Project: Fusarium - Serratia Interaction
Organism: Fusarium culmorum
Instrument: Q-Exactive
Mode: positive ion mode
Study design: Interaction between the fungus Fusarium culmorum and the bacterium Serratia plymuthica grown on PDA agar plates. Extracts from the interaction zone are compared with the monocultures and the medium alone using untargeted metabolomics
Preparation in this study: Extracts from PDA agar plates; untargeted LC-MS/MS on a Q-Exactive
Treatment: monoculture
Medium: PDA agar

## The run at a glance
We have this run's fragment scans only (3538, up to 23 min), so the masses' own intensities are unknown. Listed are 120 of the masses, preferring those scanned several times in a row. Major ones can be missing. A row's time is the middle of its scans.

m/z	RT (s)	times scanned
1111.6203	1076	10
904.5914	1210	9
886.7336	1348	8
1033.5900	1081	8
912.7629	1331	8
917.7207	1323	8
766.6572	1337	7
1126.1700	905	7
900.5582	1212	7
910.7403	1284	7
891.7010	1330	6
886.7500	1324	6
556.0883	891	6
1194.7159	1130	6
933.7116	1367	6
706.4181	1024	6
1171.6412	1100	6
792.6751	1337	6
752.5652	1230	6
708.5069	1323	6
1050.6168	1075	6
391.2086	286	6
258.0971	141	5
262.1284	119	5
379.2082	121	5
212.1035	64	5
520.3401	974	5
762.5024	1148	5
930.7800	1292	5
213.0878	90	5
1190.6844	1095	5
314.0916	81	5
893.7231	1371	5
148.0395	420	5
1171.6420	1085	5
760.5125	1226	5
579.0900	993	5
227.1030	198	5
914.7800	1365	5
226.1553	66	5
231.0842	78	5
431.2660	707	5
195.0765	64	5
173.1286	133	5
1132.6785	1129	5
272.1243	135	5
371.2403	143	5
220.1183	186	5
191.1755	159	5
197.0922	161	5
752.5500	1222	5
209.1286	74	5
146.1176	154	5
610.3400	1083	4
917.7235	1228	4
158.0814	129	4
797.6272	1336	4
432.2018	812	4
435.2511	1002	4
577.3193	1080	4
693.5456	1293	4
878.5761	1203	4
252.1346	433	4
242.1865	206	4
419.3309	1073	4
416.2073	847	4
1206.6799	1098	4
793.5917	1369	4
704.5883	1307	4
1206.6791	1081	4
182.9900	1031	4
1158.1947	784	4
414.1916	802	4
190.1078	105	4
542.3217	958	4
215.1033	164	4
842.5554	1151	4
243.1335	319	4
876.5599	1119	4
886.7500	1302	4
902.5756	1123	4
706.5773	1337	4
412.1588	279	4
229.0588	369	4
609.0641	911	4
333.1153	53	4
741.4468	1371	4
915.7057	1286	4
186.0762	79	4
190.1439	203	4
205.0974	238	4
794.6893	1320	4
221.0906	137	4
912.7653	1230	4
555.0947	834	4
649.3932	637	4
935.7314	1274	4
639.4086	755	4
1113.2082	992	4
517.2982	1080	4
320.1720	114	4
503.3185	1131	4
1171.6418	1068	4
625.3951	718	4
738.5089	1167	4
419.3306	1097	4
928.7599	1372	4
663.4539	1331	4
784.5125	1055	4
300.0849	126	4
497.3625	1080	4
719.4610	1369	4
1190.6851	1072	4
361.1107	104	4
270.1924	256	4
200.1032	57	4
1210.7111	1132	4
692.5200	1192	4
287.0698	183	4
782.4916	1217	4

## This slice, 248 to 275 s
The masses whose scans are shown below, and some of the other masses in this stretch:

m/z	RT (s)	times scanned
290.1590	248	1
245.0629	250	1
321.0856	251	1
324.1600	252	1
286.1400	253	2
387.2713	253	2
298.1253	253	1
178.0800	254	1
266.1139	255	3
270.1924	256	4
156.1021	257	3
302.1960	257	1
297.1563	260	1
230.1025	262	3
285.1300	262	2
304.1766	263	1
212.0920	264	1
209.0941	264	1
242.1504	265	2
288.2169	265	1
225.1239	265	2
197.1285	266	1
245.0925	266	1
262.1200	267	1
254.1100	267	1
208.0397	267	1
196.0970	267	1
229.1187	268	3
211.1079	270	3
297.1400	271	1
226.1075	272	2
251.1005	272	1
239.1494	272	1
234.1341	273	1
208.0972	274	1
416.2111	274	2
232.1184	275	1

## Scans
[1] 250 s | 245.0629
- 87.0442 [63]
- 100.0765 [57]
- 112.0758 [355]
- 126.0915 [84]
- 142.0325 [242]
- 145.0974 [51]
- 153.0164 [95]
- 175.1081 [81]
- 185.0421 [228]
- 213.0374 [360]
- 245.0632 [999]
Candidate ion formulas, none certain: C6H17N2O4S2+ 0.14. Precursor loses CH4O to 213.0374, C2H4O2 to 185.0421. Low-mass fragments fit 87.0442 C4H7O2+.

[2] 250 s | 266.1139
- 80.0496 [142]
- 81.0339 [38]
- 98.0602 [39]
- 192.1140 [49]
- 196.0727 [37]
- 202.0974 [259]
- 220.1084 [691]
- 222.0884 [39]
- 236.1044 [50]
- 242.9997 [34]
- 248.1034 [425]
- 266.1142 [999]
C12H16N3O4+; most likely C12H15N3O4 as [M+H]+. No structure assigned. Estimated probability 0.99. Likely class: Carboxylic acids and derivatives.
Peak assignments:
- 80.0496 C5H6N+
- 81.0339 C5H5O+
- 98.0602 C5H8NO+
- 192.1140 C10H14N3O+ (loss of C2H2O3)
- 196.0727 C8H10N3O3+ (loss of C4H6O)
- 202.0974 C11H12N3O+ (loss of CH2O2 + H2O)
- 220.1084 C11H14N3O2+ (loss of CH2O2)
- 222.0884 C10H12N3O3+ (loss of C2H4O)
- 236.1044 C11H14N3O3+ (loss of CH2O)
- 248.1034 C12H14N3O3+ (loss of H2O)
- 266.1142 precursor

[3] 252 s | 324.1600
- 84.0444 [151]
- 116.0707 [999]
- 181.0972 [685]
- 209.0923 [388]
Low-mass fragments fit 116.0707 C5H10NO2+, 84.0444 C4H6NO+. Often a marker: 84.0444 (glutamate or glutamine fragment); isomers are possible.

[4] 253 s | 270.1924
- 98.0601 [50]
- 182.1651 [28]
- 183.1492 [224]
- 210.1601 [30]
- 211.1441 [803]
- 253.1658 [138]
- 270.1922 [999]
Ion formula C12H24N5O2+; adduct and structure open. Estimated probability 1.00. Likely class: Carboxylic acids and derivatives.
Peak assignments:
- 98.0601 C5H8NO+
- 183.1492 C10H19N2O+ (loss of C2H5N3O)
- 211.1441 C11H19N2O2+ (loss of CH5N3)
- 253.1658 C12H21N4O2+ (loss of NH3)
- 270.1922 precursor

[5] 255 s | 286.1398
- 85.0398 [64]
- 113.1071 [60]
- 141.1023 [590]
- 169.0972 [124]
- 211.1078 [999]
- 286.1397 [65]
C12H20N3O5+; most likely C12H19N3O5 as [M+H]+. No structure assigned. Estimated probability 0.99. Likely class: Carboxylic acids and derivatives.
Possible structures for C12H19N3O5 [M+H]+ (probability):
- 20% CC(C)CC1NC(=O)C(CC(=O)NCC(=O)O)NC1=O (in silico)
- 80% something else
Peak assignments:
- 85.0398 C3H5N2O+
- 113.1071 C6H13N2+
- 141.1023 C7H13N2O+
- 169.0972 C8H13N2O2+
- 211.1078 C10H15N2O3+ (loss of C2H5NO2)
- 286.1397 precursor

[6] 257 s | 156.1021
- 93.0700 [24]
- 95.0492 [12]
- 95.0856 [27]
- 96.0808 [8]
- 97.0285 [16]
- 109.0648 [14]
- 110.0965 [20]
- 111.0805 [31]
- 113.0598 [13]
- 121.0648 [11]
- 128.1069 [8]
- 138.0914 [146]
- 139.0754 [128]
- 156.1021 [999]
Ion formula C8H14NO2+; adduct and structure open. Estimated probability 1.00.
Peak assignments:
- 93.0700 C7H9+ (loss of CH5NO2)
- 95.0492 C6H7O+ (loss of C2H7NO)
- 95.0856 C7H11+ (loss of CH3NO2)
- 96.0808 C6H10N+ (loss of C2H4O2)
- 97.0285 C5H5O2+ (loss of C3H9N)
- 109.0648 C7H9O+ (loss of CH5NO)
- 110.0965 C7H12N+ (loss of CH2O2)
- 111.0805 C7H11O+ (loss of CH3NO)
- 113.0598 C6H9O2+ (loss of C2H5N)
- 121.0648 C8H9O+ (loss of H2O + NH3)
- 128.1069 C7H14NO+ (loss of CO)
- 138.0914 C8H12NO+ (loss of H2O)
- 139.0754 C8H11O2+ (loss of NH3)
- 156.1021 precursor

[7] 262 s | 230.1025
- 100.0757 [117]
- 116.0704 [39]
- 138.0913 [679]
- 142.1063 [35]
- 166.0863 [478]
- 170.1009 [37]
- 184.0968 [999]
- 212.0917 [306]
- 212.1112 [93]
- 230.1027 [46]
C10H16NO5+; most likely C10H15NO5 as [M+H]+. No structure assigned. Estimated probability 0.88. Likely class: Carboxylic acids and derivatives.
Possible structures for C10H15NO5 [M+H]+ (probability):
- 44% 2-(2-oxopiperidin-1-yl)pentanedioic acid, O=C(O)CCC(C(=O)O)N1CCCCC1=O
- 8% CC(C)C(C(=O)O)N1C(=O)CCC1C(=O)O (in silico)
- 48% something else
Peak assignments:
- 100.0757 C5H10NO+
- 138.0913 C8H12NO+ (loss of C2H4O4)
- 166.0863 C9H12NO2+ (loss of CH2O2 + H2O)
- 184.0968 C9H14NO3+ (loss of CH2O2)
- 212.0917 C10H14NO4+ (loss of H2O)
- 230.1027 precursor

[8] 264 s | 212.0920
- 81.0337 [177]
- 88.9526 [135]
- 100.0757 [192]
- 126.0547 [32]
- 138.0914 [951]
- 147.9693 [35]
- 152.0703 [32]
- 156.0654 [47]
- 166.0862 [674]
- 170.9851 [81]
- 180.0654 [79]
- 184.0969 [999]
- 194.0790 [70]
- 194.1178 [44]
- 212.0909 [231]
Elutes with scan 7, and together they fit one molecule, C10H15NO5, as [M+H]+ there and [M+H-H2O]+ here. So this ion is probably C10H14NO4+.
Peak assignments:
- 81.0337 C5H5O+
- 100.0757 C5H10NO+
- 138.0914 C8H12NO+ (loss of C2H2O3)
- 156.0654 C7H10NO3+ (loss of C3H4O)
- 166.0862 C9H12NO2+ (loss of CH2O2)
- 180.0654 C9H10NO3+ (loss of CH4O)
- 184.0969 C9H14NO3+ (loss of CO)
- 212.0909 precursor

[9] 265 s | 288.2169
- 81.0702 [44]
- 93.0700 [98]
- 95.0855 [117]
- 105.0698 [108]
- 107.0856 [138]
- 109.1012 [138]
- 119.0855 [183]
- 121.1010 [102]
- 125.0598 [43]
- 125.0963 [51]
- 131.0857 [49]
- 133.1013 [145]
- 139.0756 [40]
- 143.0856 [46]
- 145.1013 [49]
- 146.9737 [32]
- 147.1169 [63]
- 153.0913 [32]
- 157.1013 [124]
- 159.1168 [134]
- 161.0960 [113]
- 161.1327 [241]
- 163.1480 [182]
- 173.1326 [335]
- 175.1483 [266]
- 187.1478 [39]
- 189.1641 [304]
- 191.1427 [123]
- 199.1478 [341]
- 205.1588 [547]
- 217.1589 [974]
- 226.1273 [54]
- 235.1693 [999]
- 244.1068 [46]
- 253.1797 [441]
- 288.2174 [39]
C15H30NO4+; most likely C15H26O4 as [M+NH4]+. No structure assigned. Estimated probability 0.98. Likely class: Prenol lipids.
Peak assignments:
- 81.0702 C6H9+
- 93.0700 C7H9+
- 95.0855 C7H11+
- 105.0698 C8H9+
- 107.0856 C8H11+
- 109.1012 C8H13+
- 119.0855 C9H11+
- 121.1010 C9H13+
- 125.0598 C7H9O2+
- 125.0963 C8H13O+
- 131.0857 C10H11+
- 133.1013 C10H13+
- 143.0856 C11H11+
- 145.1013 C11H13+
- 147.1169 C11H15+
- 157.1013 C12H13+
- 159.1168 C12H15+
- 161.1327 C12H17+
- 163.1480 C12H19+
- 173.1326 C13H17+
- 175.1483 C13H19+
- 189.1641 C14H21+
- 191.1427 C13H19O+
- 199.1478 C15H19+
- 205.1588 C14H21O+
- 217.1589 C15H21O+
- 235.1693 C15H23O2+ (loss of 2 H2O + NH3)
- 253.1797 C15H25O3+ (loss of H2O + NH3)
- 288.2174 precursor

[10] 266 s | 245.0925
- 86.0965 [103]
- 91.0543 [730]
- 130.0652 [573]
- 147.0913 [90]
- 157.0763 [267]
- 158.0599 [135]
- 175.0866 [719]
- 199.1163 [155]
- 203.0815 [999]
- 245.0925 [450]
Ion formula C13H13N2O3+; adduct and structure open. Estimated probability 0.99.
Peak assignments:
- 91.0543 C7H7+
- 130.0652 C9H8N+
- 147.0913 C9H11N2+ (loss of C4H2O3)
- 157.0763 C10H9N2+ (loss of C3H4O3)
- 158.0599 C10H8NO+ (loss of C3H5NO2)
- 175.0866 C10H11N2O+ (loss of C3H2O2)
- 203.0815 C11H11N2O2+ (loss of C2H2O)
- 245.0925 precursor

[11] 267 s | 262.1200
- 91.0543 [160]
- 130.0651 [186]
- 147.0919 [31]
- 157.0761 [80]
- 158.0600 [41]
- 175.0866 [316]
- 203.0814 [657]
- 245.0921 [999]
Ion formula C13H16N3O3+; adduct and structure open. Estimated probability 1.00.
Peak assignments:
- 91.0543 C7H7+
- 130.0651 C9H8N+
- 157.0761 C10H9N2+
- 158.0600 C10H8NO+
- 175.0866 C10H11N2O+ (loss of C3H5NO2)
- 203.0814 C11H11N2O2+ (loss of C2H5NO)
- 245.0921 C13H13N2O3+ (loss of NH3)

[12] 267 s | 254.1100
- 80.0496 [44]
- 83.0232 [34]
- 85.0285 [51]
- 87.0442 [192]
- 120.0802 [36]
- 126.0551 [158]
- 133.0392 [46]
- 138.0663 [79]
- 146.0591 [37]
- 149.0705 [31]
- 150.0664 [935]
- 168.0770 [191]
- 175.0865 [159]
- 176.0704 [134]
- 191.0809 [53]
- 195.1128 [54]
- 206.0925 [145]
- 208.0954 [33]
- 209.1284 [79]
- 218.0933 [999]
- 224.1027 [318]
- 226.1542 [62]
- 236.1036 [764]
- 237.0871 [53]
Low-mass fragments fit 126.0551 C6H8NO2+, 87.0442 C4H7O2+, 85.0285 C4H5O2+.

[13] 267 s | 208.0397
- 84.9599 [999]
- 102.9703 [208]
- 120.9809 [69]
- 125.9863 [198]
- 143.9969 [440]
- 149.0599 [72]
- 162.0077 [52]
Probably not a sample metabolite as such: calcium adduct ion, CaC7H10N3O2+. Estimated probability 0.80.

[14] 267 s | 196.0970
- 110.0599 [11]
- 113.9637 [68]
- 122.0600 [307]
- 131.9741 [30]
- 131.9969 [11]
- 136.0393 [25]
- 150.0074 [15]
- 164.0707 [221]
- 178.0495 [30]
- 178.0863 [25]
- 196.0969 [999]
C10H14NO3+; most likely C10H13NO3 as [M+H]+. No structure assigned. Estimated probability 0.94.
Possible structures for C10H13NO3 [M+H]+ (probability):
- 6% methyl 3-(3-amino-4-hydroxyphenyl)propanoate, COC(=O)CCc1ccc(O)c(N)c1
- 4% Venezueline G, COCc1ccc(O)c(NC(C)=O)c1
- 90% something else
Peak assignments:
- 122.0600 C7H8NO+ (loss of C3H6O2)
- 136.0393 C7H6NO2+ (loss of C3H8O)
- 164.0707 C9H10NO2+ (loss of CH4O)
- 178.0863 C10H12NO2+ (loss of H2O)
- 196.0969 precursor

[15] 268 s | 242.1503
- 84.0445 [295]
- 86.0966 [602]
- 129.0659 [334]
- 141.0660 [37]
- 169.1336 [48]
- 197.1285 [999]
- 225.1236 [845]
Tentatively CC(C)CC1NC(=O)C(CCC(N)=O)NC1=O or a related isomer (C11H19N3O3, [M+H]+). Estimated probability 0.64. Likely class: Carboxylic acids and derivatives.
Peak assignments:
- 84.0445 C4H6NO+
- 86.0966 C5H12N+
- 129.0659 C5H9N2O2+
- 169.1336 C9H17N2O+ (loss of C2H3NO2)
- 197.1285 C10H17N2O2+ (loss of CH3NO)
- 225.1236 C11H17N2O3+ (loss of NH3)

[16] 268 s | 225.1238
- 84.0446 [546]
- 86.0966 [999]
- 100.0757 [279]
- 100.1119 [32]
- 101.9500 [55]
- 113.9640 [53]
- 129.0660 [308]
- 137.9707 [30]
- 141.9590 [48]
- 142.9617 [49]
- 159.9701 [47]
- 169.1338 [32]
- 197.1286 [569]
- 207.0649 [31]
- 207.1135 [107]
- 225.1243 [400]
Elutes with scan 15, and together they fit one molecule, C11H19N3O3, as [M+H]+ there and [M+H-NH3]+ here. That would make the ion C11H17N2O3+.
Peak assignments:
- 84.0446 C4H6NO+
- 86.0966 C5H12N+
- 100.0757 C5H10NO+
- 129.0660 C5H9N2O2+ (loss of C6H8O)
- 197.1286 C10H17N2O2+ (loss of CO)
- 207.1135 C11H15N2O2+ (loss of H2O)
- 225.1243 precursor

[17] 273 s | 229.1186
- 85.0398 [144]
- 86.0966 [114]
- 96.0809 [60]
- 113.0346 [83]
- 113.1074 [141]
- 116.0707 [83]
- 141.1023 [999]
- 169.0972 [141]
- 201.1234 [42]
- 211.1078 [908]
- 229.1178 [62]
C10H17N2O4+; most likely C10H16N2O4 as [M+H]+. No structure assigned. Estimated probability 0.98. Likely class: Carboxylic acids and derivatives.
Possible structures for C10H16N2O4 [M+H]+ (probability):
- 23% CC(C)CC1NC(=O)C(CC(=O)O)NC1=O
- 77% something else
Peak assignments:
- 85.0398 C3H5N2O+
- 86.0966 C5H12N+
- 96.0809 C6H10N+
- 113.0346 C4H5N2O2+
- 113.1074 C6H13N2+
- 116.0707 C5H10NO2+
- 141.1023 C7H13N2O+ (loss of C3H4O3)
- 169.0972 C8H13N2O2+ (loss of C2H4O2)
- 201.1234 C9H17N2O3+ (loss of CO)
- 211.1078 C10H15N2O3+ (loss of H2O)
- 229.1178 precursor

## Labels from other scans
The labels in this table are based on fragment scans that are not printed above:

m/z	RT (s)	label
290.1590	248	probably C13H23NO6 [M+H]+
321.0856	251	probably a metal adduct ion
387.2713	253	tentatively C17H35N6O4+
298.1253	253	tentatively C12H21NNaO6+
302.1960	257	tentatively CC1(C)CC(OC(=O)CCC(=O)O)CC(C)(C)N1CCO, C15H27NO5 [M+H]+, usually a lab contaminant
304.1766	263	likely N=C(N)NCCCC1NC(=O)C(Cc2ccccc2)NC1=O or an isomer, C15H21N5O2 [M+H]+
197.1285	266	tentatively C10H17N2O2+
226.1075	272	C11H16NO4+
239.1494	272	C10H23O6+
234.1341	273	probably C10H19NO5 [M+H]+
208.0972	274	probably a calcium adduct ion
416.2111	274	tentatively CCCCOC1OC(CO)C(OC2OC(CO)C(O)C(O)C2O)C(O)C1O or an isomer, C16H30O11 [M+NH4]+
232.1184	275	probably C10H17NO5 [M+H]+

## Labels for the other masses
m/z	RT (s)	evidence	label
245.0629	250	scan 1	unassigned
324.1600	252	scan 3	unassigned
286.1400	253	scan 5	probably C12H19N3O5 [M+H]+
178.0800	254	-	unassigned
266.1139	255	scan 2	probably C12H15N3O4 [M+H]+
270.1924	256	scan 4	C12H24N5O2+
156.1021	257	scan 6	C8H14NO2+
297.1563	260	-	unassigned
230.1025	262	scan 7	probably C10H15NO5 [M+H]+
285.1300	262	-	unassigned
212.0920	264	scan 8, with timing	probably [M+H-H2O]+ of the molecule that gives 230.1025 (C10H15NO5)
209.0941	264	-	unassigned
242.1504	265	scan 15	tentatively CC(C)CC1NC(=O)C(CCC(N)=O)NC1=O or an isomer, C11H19N3O3 [M+H]+
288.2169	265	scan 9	probably C15H26O4 [M+NH4]+
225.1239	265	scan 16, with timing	probably [M+H-NH3]+ of the molecule that gives 242.1504 (tentatively CC(C)CC1NC(=O)C(CCC(N)=O)NC1=O or an isomer)
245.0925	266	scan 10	C13H13N2O3+
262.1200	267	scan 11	C13H16N3O3+
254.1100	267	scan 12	unassigned
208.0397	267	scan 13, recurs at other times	probably a calcium adduct ion (perhaps background, or a peak's tail)
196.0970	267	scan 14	probably C10H13NO3 [M+H]+
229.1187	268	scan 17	probably C10H16N2O4 [M+H]+
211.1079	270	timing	probably [M+H-H2O]+ of the molecule that gives 229.1187 (C10H16N2O4)
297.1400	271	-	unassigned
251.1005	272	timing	probably [M+Na]+ of the molecule that gives 229.1187 (C10H16N2O4)

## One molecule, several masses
- At 262 s, 2 masses probably come from one molecule, C10H15NO5: 230.1025 [M+H]+ and 212.0920 [M+H-H2O]+.
- At 265 s, 2 masses probably come from one molecule, tentatively CC(C)CC1NC(=O)C(CCC(N)=O)NC1=O or an isomer (C11H19N3O3): 242.1504 [M+H]+ and 225.1239 [M+H-NH3]+.
- At 268 s, 3 masses probably come from one molecule, C10H16N2O4: 229.1187 [M+H]+, 251.1005 [M+Na]+ and 211.1079 [M+H-H2O]+.